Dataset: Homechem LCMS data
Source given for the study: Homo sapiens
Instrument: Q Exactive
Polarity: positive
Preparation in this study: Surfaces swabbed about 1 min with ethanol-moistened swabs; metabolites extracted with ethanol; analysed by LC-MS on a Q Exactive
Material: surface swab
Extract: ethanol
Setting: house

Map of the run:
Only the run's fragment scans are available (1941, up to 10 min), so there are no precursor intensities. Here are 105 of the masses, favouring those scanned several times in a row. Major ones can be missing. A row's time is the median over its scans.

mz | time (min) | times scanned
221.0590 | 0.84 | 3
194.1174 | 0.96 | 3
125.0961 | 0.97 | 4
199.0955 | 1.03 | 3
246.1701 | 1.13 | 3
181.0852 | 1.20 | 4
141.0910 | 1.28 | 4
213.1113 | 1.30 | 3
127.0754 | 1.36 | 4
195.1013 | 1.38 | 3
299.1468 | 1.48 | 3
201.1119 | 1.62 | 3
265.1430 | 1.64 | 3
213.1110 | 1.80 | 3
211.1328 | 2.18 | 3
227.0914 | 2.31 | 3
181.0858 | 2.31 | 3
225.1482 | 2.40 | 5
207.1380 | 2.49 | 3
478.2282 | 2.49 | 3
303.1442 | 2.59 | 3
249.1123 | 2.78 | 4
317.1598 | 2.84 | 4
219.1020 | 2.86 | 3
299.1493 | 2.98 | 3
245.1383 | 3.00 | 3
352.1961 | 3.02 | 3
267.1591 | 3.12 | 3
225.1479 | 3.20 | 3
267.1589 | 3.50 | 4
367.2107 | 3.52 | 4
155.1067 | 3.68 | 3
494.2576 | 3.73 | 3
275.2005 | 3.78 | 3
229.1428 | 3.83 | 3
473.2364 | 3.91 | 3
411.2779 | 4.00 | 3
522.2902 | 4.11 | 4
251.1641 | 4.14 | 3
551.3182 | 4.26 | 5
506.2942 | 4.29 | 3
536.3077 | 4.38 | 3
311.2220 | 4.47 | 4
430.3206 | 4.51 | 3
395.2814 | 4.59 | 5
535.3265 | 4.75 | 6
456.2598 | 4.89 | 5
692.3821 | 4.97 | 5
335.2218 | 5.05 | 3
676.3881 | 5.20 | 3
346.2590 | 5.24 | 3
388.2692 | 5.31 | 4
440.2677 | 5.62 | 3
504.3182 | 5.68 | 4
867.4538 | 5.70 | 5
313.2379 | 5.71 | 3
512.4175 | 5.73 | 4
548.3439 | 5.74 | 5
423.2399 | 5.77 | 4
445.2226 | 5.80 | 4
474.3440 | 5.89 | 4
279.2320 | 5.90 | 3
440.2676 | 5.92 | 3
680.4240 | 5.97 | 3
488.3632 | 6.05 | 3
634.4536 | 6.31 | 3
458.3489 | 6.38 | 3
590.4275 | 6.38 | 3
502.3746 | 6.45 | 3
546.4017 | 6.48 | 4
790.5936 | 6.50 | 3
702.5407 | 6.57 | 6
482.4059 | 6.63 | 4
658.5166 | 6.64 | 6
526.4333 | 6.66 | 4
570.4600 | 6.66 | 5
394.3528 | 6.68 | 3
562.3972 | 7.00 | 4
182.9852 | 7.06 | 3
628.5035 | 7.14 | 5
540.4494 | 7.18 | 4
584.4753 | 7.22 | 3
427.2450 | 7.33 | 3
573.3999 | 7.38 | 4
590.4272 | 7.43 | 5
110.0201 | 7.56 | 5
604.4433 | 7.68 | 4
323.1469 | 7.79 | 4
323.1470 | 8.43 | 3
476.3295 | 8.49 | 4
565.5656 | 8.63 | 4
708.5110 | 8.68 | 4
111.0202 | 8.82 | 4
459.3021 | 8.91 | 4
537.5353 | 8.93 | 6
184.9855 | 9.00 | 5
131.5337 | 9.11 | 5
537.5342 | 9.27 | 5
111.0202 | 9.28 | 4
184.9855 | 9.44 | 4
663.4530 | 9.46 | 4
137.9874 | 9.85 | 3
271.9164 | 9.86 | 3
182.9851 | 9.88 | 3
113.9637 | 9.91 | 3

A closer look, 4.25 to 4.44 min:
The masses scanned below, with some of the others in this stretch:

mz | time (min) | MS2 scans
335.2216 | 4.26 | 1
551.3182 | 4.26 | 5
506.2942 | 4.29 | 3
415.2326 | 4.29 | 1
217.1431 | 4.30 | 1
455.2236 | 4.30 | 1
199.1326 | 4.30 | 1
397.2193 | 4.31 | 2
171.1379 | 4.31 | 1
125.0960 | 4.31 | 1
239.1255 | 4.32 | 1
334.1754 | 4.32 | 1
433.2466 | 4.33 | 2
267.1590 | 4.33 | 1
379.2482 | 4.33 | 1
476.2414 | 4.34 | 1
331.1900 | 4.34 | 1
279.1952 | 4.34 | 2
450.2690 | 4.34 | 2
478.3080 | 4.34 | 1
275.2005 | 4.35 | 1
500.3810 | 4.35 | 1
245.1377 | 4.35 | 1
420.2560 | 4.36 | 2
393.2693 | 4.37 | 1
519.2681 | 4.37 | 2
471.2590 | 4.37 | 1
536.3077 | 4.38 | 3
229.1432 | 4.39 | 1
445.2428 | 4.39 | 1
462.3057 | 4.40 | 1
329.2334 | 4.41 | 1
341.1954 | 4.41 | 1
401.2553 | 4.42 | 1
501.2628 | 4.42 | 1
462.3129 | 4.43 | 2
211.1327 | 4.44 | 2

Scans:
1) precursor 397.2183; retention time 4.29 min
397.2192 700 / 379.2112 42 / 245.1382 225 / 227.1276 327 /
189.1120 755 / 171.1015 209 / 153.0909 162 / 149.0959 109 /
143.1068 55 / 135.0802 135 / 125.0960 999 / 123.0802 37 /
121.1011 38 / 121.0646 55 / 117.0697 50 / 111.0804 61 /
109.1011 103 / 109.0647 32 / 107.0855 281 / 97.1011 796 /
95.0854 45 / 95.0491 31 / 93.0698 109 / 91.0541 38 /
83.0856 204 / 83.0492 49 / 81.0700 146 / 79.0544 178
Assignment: Tentative composition C19H34NaO7+. This ion alone may not settle the call. (p = 0.51).
Peak assignments: 397.2192 precursor; 245.1382 C12H21O5+; 227.1276 C12H19O4+; 189.1120 C9H17O4+; 171.1015 C9H15O3+; 153.0909 C9H13O2+; 149.0959 C10H13O+; 143.1068 C8H15O2+; 121.0646 C8H9O+; 117.0697 C9H9+; 111.0804 C7H11O+; 109.1011 C8H13+; 107.0855 C8H11+; 97.1011 C7H13+; 95.0854 C7H11+; 93.0698 C7H9+; 83.0856 C6H11+; 83.0492 C5H7O+; 81.0700 C6H9+; 79.0544 C6H7+

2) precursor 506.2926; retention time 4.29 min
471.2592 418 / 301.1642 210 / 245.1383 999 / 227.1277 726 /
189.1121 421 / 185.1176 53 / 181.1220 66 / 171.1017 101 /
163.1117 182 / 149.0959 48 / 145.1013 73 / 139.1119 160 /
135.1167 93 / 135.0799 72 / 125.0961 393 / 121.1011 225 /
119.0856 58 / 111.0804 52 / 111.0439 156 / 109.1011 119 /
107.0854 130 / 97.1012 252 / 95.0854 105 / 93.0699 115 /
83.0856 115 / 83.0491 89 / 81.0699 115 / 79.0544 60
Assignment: By mass alone: 171.1017 C9H15O3+, 163.1117 C11H15O+, 145.1013 C11H13+, 139.1119 C9H15O+, 135.1167 C10H15+, 119.0856 C9H11+, 111.0804 C7H11O+, 111.0439 C6H7O2+, 109.1011 C8H13+, 107.0854 C8H11+, 97.1012 C7H13+, 95.0854 C7H11+, 93.0699 C7H9+, 83.0856 C6H11+, 83.0491 C5H7O+, 81.0699 C6H9+, 79.0544 C6H7+. Candidate ion formulas, none certain: C28H44NO5S+, score 0.23. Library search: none.

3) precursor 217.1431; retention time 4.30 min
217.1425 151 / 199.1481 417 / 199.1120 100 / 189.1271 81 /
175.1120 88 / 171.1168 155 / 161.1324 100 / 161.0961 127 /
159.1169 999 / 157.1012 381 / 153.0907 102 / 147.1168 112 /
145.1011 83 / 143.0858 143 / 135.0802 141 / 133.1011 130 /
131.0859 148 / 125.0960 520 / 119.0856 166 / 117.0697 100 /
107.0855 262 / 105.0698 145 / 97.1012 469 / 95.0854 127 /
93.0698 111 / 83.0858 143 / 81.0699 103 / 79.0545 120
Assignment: Likely formula C11H20O4 ([M+H]+, ion C11H21O4+). (p = 0.93).
Peak assignments: 217.1425 precursor; 153.0907 C9H13O2+; 145.1011 C11H13+; 133.1011 C10H13+; 131.0859 C10H11+; 119.0856 C9H11+; 117.0697 C9H9+; 107.0855 C8H11+; 105.0698 C8H9+; 97.1012 C7H13+; 95.0854 C7H11+; 93.0698 C7H9+; 83.0858 C6H11+; 81.0699 C6H9+; 79.0545 C6H7+

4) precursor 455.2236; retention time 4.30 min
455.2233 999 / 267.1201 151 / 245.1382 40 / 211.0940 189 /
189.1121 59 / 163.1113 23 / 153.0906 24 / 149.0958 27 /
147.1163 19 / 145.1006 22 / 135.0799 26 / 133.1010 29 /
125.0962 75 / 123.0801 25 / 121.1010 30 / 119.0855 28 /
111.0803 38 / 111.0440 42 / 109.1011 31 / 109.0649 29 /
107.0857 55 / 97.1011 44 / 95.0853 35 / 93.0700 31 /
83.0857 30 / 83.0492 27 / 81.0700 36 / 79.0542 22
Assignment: Tentative composition C21H36NaO9+.
Peak assignments: 455.2233 precursor; 267.1201 C12H20NaO5+; 245.1382 C12H21O5+; 211.0940 C9H16NaO4+; 189.1121 C9H17O4+; 163.1113 C11H15O+; 153.0906 C9H13O2+; 149.0958 C10H13O+; 147.1163 C11H15+; 145.1006 C11H13+; 133.1010 C10H13+; 119.0855 C9H11+; 111.0803 C7H11O+; 111.0440 C6H7O2+; 109.1011 C8H13+; 109.0649 C7H9O+; 107.0857 C8H11+; 97.1011 C7H13+; 95.0853 C7H11+; 93.0700 C7H9+; 83.0857 C6H11+; 83.0492 C5H7O+; 81.0700 C6H9+; 79.0542 C6H7+

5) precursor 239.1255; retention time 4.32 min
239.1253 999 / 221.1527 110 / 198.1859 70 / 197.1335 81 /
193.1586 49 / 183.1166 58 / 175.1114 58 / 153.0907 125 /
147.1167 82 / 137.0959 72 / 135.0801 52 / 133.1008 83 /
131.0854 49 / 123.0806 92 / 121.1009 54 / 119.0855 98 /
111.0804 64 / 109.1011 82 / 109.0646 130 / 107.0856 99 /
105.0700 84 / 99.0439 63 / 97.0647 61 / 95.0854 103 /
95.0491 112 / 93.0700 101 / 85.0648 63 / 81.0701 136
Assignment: Appears at about the same time as scan 3, and together they fit one molecule, C11H20O4, as [M+H]+ there and [M+Na]+ here. So this ion is probably C11H20NaO4+.
Peak assignments: 239.1253 precursor; 153.0907 C9H13O2+; 147.1167 C11H15+; 137.0959 C9H13O+; 133.1008 C10H13+; 131.0854 C10H11+; 119.0855 C9H11+; 111.0804 C7H11O+; 109.1011 C8H13+; 109.0646 C7H9O+; 107.0856 C8H11+; 105.0700 C8H9+; 99.0439 C5H7O2+; 97.0647 C6H9O+; 95.0854 C7H11+; 95.0491 C6H7O+; 93.0700 C7H9+; 85.0648 C5H9O+; 81.0701 C6H9+

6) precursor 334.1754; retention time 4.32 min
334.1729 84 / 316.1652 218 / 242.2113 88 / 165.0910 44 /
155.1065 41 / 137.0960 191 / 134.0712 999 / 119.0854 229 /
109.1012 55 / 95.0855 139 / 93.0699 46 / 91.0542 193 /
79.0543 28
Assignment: Likely formula C17H23N3O4 ([M+H]+, ion C17H24N3O4+). (p = 0.85).
Peak assignments: 334.1729 precursor; 316.1652 C17H22N3O3+; 165.0910 C10H13O2+; 155.1065 C9H15O2+; 137.0960 C9H13O+; 134.0712 C7H8N3+; 119.0854 C9H11+; 109.1012 C8H13+; 95.0855 C7H11+; 93.0699 C7H9+; 91.0542 C7H7+

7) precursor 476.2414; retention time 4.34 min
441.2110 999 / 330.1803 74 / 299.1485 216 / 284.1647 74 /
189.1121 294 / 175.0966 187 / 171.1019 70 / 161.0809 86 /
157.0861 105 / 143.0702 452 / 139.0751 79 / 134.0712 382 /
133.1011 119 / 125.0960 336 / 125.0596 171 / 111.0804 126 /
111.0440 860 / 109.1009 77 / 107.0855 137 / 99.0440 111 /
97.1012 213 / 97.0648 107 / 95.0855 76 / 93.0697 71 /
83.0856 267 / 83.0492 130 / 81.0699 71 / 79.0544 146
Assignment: By mass alone: 171.1019 C9H15O3+, 161.0809 C7H13O4+, 157.0861 C8H13O3+, 143.0702 C7H11O3+, 134.0712 C7H8N3+, 133.1011 C10H13+, 125.0596 C7H9O2+, 111.0804 C7H11O+, 111.0440 C6H7O2+, 109.1009 C8H13+, 107.0855 C8H11+, 99.0440 C5H7O2+, 97.1012 C7H13+, 97.0648 C6H9O+, 95.0855 C7H11+, 93.0697 C7H9+, 83.0856 C6H11+, 83.0492 C5H7O+, 81.0699 C6H9+, 79.0544 C6H7+. Formula: undetermined. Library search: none.

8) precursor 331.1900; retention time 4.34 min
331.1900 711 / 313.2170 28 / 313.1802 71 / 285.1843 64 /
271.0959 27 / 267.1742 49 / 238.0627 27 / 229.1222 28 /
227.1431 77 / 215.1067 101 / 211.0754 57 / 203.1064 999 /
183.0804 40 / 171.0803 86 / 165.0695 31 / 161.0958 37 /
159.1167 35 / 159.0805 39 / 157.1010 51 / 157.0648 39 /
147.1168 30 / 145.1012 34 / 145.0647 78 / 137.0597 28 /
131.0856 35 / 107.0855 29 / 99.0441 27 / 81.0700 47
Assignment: [M+H]+ of C20H26O4; a weak lead is 15-Hydroxy-7-oxodehydroabietic acid, CC(C)(O)c1ccc2c(c1)C(=O)CC1C(C)(C(=O)O)CCCC21C or something close to it. (p = 0.57).
Peak assignments: 331.1900 precursor; 313.1802 C20H25O3+; 285.1843 C19H25O2+; 267.1742 C19H23O+; 227.1431 C16H19O+; 215.1067 C14H15O2+; 203.1064 C13H15O2+; 183.0804 C13H11O+; 171.0803 C12H11O+; 157.1010 C12H13+; 145.0647 C10H9O+; 81.0700 C6H9+
Possible structures for C20H26O4 [M+H]+ (probability): 15-Hydroxy-7-oxodehydroabietic acid, CC(C)(O)c1ccc2c(c1)C(=O)CC1C(C)(C(=O)O)CCCC21C (0.40); something else (0.60)

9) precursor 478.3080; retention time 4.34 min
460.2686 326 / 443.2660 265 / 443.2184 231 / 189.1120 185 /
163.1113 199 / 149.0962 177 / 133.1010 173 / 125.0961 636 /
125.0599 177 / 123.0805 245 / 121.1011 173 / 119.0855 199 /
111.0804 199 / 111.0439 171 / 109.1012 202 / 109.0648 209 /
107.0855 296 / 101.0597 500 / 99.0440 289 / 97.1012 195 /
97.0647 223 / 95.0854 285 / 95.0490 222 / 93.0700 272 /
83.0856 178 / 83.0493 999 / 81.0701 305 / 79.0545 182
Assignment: By mass alone: 163.1113 C11H15O+, 149.0962 C10H13O+, 133.1010 C10H13+, 125.0599 C7H9O2+, 119.0855 C9H11+, 111.0804 C7H11O+, 111.0439 C6H7O2+, 109.1012 C8H13+, 109.0648 C7H9O+, 107.0855 C8H11+, 101.0597 C5H9O2+, 99.0440 C5H7O2+, 97.1012 C7H13+, 97.0647 C6H9O+, 95.0854 C7H11+, 95.0490 C6H7O+, 93.0700 C7H9+, 83.0856 C6H11+, 83.0493 C5H7O+, 81.0701 C6H9+, 79.0545 C6H7+. Candidate ion formulas, none certain: C27H45NO4P+, score 0.11. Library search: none.

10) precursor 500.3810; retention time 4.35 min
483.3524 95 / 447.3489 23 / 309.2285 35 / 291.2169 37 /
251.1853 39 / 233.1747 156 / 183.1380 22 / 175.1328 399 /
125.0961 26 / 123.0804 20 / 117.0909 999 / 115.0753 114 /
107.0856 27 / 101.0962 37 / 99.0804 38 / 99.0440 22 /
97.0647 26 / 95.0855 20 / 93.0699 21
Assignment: [M+NH4]+ of C24H50O9, probably PPG (8), CC(O)COC(C)COC(C)COC(C)COC(C)COC(C)COC(C)COC(C)CO. (p = 0.76).
Peak assignments: 483.3524 C24H51O9+; 233.1747 C12H25O4+; 175.1328 C9H19O3+; 117.0909 C6H13O2+; 115.0753 C6H11O2+
Possible structures for C24H50O9 [M+NH4]+ (probability): PPG (8), CC(O)COC(C)COC(C)COC(C)COC(C)COC(C)COC(C)COC(C)CO (0.76); OCCCOCCCOCCCOCCCOCCCOCCCOCCCOCCCO (0.05); CC(O)COC(C)COC(C)COC(C)COCC(C)OCC(C)OCC(C)OCC(C)O (0.04); something else (0.15)

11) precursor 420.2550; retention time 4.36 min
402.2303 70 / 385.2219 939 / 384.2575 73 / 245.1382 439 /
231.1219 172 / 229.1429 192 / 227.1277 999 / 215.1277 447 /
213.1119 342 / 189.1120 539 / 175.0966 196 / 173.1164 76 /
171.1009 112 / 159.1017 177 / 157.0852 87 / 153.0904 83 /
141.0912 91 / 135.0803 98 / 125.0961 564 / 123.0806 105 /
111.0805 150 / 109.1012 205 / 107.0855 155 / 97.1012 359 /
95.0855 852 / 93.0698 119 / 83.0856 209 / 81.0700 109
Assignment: By mass alone: 159.1017 C8H15O3+, 141.0912 C8H13O2+, 111.0805 C7H11O+, 109.1012 C8H13+, 107.0855 C8H11+, 97.1012 C7H13+, 95.0855 C7H11+, 93.0698 C7H9+, 83.0856 C6H11+, 81.0700 C6H9+. Formula: undetermined. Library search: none.

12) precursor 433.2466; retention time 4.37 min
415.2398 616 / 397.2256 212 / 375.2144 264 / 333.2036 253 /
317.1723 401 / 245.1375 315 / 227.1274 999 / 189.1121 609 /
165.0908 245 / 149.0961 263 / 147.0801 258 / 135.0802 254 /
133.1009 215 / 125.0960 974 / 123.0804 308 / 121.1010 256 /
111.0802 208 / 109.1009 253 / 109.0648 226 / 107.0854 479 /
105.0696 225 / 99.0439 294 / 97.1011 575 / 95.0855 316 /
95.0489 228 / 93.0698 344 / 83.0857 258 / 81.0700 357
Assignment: Reads as magnesium adduct ion (MgC18H39N3O5S+). (p = 0.54)

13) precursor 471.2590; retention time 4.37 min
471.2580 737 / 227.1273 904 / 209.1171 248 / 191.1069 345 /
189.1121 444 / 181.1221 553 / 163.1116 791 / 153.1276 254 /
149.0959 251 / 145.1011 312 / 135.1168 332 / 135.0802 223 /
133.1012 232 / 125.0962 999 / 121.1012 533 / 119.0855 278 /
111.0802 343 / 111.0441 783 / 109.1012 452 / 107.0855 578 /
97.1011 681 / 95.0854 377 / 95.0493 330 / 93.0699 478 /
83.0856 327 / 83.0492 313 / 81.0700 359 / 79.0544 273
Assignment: Likely formula C24H38O9 ([M+H]+, ion C24H39O9+). (p = 0.79).
Peak assignments: 471.2580 precursor; 227.1273 C12H19O4+; 209.1171 C12H17O3+; 191.1069 C12H15O2+; 189.1121 C9H17O4+; 181.1221 C11H17O2+; 163.1116 C11H15O+; 153.1276 C10H17O+; 149.0959 C10H13O+; 145.1011 C11H13+; 135.1168 C10H15+; 133.1012 C10H13+; 119.0855 C9H11+; 111.0802 C7H11O+; 111.0441 C6H7O2+; 109.1012 C8H13+; 107.0855 C8H11+; 97.1011 C7H13+; 95.0854 C7H11+; 95.0493 C6H7O+; 93.0699 C7H9+; 83.0856 C6H11+; 83.0492 C5H7O+; 81.0700 C6H9+; 79.0544 C6H7+

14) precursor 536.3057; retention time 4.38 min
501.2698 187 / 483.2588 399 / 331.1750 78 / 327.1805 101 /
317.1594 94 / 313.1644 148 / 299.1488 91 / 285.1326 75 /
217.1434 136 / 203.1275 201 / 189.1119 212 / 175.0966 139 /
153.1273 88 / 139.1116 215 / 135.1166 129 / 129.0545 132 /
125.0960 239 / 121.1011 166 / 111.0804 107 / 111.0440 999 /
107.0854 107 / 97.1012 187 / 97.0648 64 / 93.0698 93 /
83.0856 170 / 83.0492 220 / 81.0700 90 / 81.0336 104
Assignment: Likely formula C25H42O11 ([M+NH4]+, ion C25H46NO11+). (p = 0.91).
Peak assignments: 501.2698 C25H41O10+; 483.2588 C25H39O9+; 331.1750 C16H27O7+; 327.1805 C17H27O6+; 317.1594 C15H25O7+; 313.1644 C16H25O6+; 299.1488 C15H23O6+; 285.1326 C14H21O6+; 217.1434 C11H21O4+; 203.1275 C10H19O4+; 189.1119 C9H17O4+; 175.0966 C8H15O4+; 153.1273 C10H17O+; 139.1116 C9H15O+; 135.1166 C10H15+; 129.0545 C6H9O3+; 111.0804 C7H11O+; 111.0440 C6H7O2+; 107.0854 C8H11+; 97.1012 C7H13+; 97.0648 C6H9O+; 93.0698 C7H9+; 83.0856 C6H11+; 83.0492 C5H7O+; 81.0700 C6H9+; 81.0336 C5H5O+

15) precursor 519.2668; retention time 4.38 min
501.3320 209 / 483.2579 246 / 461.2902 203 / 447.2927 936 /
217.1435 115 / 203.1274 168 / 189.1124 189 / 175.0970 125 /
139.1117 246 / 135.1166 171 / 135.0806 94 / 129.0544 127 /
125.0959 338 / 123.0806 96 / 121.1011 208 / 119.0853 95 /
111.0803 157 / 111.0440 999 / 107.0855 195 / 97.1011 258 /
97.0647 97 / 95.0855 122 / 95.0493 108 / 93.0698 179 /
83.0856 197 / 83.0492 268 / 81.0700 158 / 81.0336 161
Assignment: By mass alone: 139.1117 C9H15O+, 135.1166 C10H15+, 129.0544 C6H9O3+, 119.0853 C9H11+, 111.0803 C7H11O+, 111.0440 C6H7O2+, 107.0855 C8H11+, 97.1011 C7H13+, 97.0647 C6H9O+, 95.0855 C7H11+, 95.0493 C6H7O+, 93.0698 C7H9+, 83.0856 C6H11+, 83.0492 C5H7O+, 81.0700 C6H9+, 81.0336 C5H5O+. Formula: undetermined. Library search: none.

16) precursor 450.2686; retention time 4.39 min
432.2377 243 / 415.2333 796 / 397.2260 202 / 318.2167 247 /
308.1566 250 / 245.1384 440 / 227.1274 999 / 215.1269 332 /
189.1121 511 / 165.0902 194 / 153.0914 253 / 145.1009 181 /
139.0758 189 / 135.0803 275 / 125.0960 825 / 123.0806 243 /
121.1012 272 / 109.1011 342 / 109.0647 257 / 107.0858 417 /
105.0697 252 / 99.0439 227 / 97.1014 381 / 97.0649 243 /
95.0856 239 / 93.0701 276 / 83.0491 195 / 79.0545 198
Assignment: Tentative composition C21H40NO9+.
Peak assignments: 415.2333 C21H35O8+; 245.1384 C12H21O5+; 227.1274 C12H19O4+; 215.1269 C11H19O4+; 189.1121 C9H17O4+; 165.0902 C10H13O2+; 153.0914 C9H13O2+; 145.1009 C11H13+; 139.0758 C8H11O2+; 109.1011 C8H13+; 109.0647 C7H9O+; 107.0858 C8H11+; 105.0697 C8H9+; 99.0439 C5H7O2+; 97.1014 C7H13+; 97.0649 C6H9O+; 95.0856 C7H11+; 93.0701 C7H9+; 83.0491 C5H7O+; 79.0545 C6H7+

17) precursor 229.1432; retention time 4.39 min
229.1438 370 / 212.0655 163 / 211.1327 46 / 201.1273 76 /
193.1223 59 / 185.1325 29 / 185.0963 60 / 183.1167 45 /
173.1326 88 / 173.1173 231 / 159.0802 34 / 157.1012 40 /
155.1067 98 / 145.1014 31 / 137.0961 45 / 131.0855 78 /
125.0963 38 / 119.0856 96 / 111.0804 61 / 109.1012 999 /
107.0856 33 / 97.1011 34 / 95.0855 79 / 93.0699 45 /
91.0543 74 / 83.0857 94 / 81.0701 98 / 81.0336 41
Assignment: Likely formula C12H20O4 ([M+H]+, ion C12H21O4+). (p = 0.88).
Peak assignments: 229.1438 precursor; 211.1327 C12H19O3+; 193.1223 C12H17O2+; 173.1173 C9H17O3+; 155.1067 C9H15O2+; 137.0961 C9H13O+; 131.0855 C10H11+; 119.0856 C9H11+; 111.0804 C7H11O+; 109.1012 C8H13+; 95.0855 C7H11+; 93.0699 C7H9+; 91.0543 C7H7+; 83.0857 C6H11+; 81.0701 C6H9+; 81.0336 C5H5O+

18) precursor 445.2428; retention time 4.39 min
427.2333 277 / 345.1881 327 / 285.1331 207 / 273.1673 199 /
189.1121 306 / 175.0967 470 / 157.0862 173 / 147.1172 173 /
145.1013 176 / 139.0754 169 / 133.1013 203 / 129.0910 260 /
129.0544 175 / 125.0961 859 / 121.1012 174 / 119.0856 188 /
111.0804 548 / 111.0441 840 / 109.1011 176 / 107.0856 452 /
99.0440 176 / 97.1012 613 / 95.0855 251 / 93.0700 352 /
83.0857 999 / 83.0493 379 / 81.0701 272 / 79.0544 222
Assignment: Tentative composition C22H37O9+. (p = 0.84).
Peak assignments: 427.2333 C22H35O8+; 285.1331 C14H21O6+; 189.1121 C9H17O4+; 175.0967 C8H15O4+; 157.0862 C8H13O3+; 147.1172 C11H15+; 145.1013 C11H13+; 139.0754 C8H11O2+; 133.1013 C10H13+; 129.0910 C7H13O2+; 129.0544 C6H9O3+; 119.0856 C9H11+; 111.0804 C7H11O+; 111.0441 C6H7O2+; 109.1011 C8H13+; 107.0856 C8H11+; 99.0440 C5H7O2+; 97.1012 C7H13+; 95.0855 C7H11+; 93.0700 C7H9+; 83.0857 C6H11+; 83.0493 C5H7O+; 81.0701 C6H9+; 79.0544 C6H7+

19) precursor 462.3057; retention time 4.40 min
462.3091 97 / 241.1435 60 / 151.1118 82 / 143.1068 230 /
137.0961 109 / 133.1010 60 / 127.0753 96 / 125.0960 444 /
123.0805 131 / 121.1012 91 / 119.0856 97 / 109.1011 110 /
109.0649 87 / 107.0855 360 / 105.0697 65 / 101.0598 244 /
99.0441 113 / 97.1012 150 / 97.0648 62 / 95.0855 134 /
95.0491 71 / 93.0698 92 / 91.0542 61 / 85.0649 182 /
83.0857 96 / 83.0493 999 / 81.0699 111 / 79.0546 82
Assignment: Candidate ion formulas, none certain: C23H44NO8+, score 0.80. The first would be C23H40O8 as [M+NH4]+. If C23H44NO8+: fragments: 241.1435 C13H21O4+, 151.1118 C10H15O+, 143.1068 C8H15O2+, 137.0961 C9H13O+, 133.1010 C10H13+, 127.0753 C7H11O2+, 119.0856 C9H11+, 109.1011 C8H13+, 109.0649 C7H9O+, 107.0855 C8H11+, 105.0697 C8H9+, 101.0598 C5H9O2+, 99.0441 C5H7O2+, 97.1012 C7H13+, 97.0648 C6H9O+, 95.0855 C7H11+, 95.0491 C6H7O+, 93.0698 C7H9+, 91.0542 C7H7+, 85.0649 C5H9O+, 83.0857 C6H11+, 83.0493 C5H7O+, 81.0699 C6H9+, 79.0546 C6H7+. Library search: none. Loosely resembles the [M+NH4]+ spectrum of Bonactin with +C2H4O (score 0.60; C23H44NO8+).

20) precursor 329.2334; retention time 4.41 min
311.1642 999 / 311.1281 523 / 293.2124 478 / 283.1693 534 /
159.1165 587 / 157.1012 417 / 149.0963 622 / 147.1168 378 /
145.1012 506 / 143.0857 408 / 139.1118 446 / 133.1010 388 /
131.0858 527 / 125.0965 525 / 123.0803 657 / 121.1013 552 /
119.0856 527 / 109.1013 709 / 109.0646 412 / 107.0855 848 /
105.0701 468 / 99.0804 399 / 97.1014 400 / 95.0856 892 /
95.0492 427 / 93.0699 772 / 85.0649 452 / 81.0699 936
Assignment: Likely formula C18H32O5 ([M+H]+, ion C18H33O5+). A better scan would help confirm this. (p = 0.72).
Peak assignments: 159.1165 C12H15+; 157.1012 C12H13+; 149.0963 C10H13O+; 147.1168 C11H15+; 145.1012 C11H13+; 143.0857 C11H11+; 139.1118 C9H15O+; 133.1010 C10H13+; 131.0858 C10H11+; 119.0856 C9H11+; 109.1013 C8H13+; 109.0646 C7H9O+; 107.0855 C8H11+; 105.0701 C8H9+; 99.0804 C6H11O+; 97.1014 C7H13+; 95.0856 C7H11+; 95.0492 C6H7O+; 93.0699 C7H9+; 85.0649 C5H9O+; 81.0699 C6H9+

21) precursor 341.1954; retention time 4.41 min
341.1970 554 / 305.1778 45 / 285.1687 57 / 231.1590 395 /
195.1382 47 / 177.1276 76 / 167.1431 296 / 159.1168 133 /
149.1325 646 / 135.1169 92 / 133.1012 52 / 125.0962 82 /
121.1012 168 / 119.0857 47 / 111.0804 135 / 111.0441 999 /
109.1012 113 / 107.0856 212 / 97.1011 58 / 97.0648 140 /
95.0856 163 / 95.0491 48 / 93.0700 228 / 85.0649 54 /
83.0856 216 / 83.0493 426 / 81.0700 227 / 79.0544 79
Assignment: Tentative composition C18H29O6+. This ion alone may not settle the call. (p = 0.81).
Peak assignments: 341.1970 precursor; 285.1687 C15H25O5+; 231.1590 C12H23O4+; 195.1382 C12H19O2+; 177.1276 C12H17O+; 167.1431 C11H19O+; 159.1168 C12H15+; 149.1325 C11H17+; 135.1169 C10H15+; 133.1012 C10H13+; 119.0857 C9H11+; 111.0804 C7H11O+; 111.0441 C6H7O2+; 109.1012 C8H13+; 107.0856 C8H11+; 97.1011 C7H13+; 97.0648 C6H9O+; 95.0856 C7H11+; 95.0491 C6H7O+; 93.0700 C7H9+; 85.0649 C5H9O+; 83.0856 C6H11+; 83.0493 C5H7O+; 81.0700 C6H9+; 79.0544 C6H7+

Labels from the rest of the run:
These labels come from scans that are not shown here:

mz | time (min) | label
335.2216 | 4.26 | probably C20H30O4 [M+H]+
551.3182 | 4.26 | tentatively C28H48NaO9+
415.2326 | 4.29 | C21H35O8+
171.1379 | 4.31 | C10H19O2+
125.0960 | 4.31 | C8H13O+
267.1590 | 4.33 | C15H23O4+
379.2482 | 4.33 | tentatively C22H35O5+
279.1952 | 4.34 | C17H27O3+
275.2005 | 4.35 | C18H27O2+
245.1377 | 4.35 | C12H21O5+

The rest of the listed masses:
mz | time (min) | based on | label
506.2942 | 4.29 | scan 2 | not assigned
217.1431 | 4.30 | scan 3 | probably C11H20O4 [M+H]+
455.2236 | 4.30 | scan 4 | tentatively C21H36NaO9+
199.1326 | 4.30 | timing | probably [M+H-H2O]+ of the molecule that gives 217.1431 (C11H20O4)
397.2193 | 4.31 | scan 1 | tentatively C19H34NaO7+
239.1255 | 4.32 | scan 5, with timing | probably [M+Na]+ of the molecule that gives 217.1431 (C11H20O4)
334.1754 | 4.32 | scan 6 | probably C17H23N3O4 [M+H]+
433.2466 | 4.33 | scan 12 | probably a magnesium adduct ion
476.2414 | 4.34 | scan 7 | not assigned
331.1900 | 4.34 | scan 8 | tentatively 15-Hydroxy-7-oxodehydroabietic acid or an isomer, C20H26O4 [M+H]+
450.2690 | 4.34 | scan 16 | tentatively C21H40NO9+
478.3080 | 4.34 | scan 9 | not assigned
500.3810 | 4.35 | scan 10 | likely PPG (8), C24H50O9 [M+NH4]+, usually a lab contaminant
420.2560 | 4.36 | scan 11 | not assigned
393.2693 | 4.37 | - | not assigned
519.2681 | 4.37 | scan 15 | not assigned
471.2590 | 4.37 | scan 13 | probably C24H38O9 [M+H]+
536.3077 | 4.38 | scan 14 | probably C25H42O11 [M+NH4]+
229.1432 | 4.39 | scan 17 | probably C12H20O4 [M+H]+
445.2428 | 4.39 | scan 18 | tentatively C22H37O9+
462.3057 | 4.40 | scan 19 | not assigned
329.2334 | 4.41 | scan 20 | probably C18H32O5 [M+H]+
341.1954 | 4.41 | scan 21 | tentatively C18H29O6+
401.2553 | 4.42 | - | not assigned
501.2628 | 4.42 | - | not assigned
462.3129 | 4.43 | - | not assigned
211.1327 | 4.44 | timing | probably [M+H-H2O]+ of the molecule that gives 229.1432 (C12H20O4)

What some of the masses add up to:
- At 4.30 min, 3 masses probably come from one molecule, C11H20O4: 217.1431 [M+H]+, 239.1255 [M+Na]+ and 199.1326 [M+H-H2O]+.
- At 4.39 min, 2 masses probably come from one molecule, C12H20O4: 229.1432 [M+H]+ and 211.1327 [M+H-H2O]+.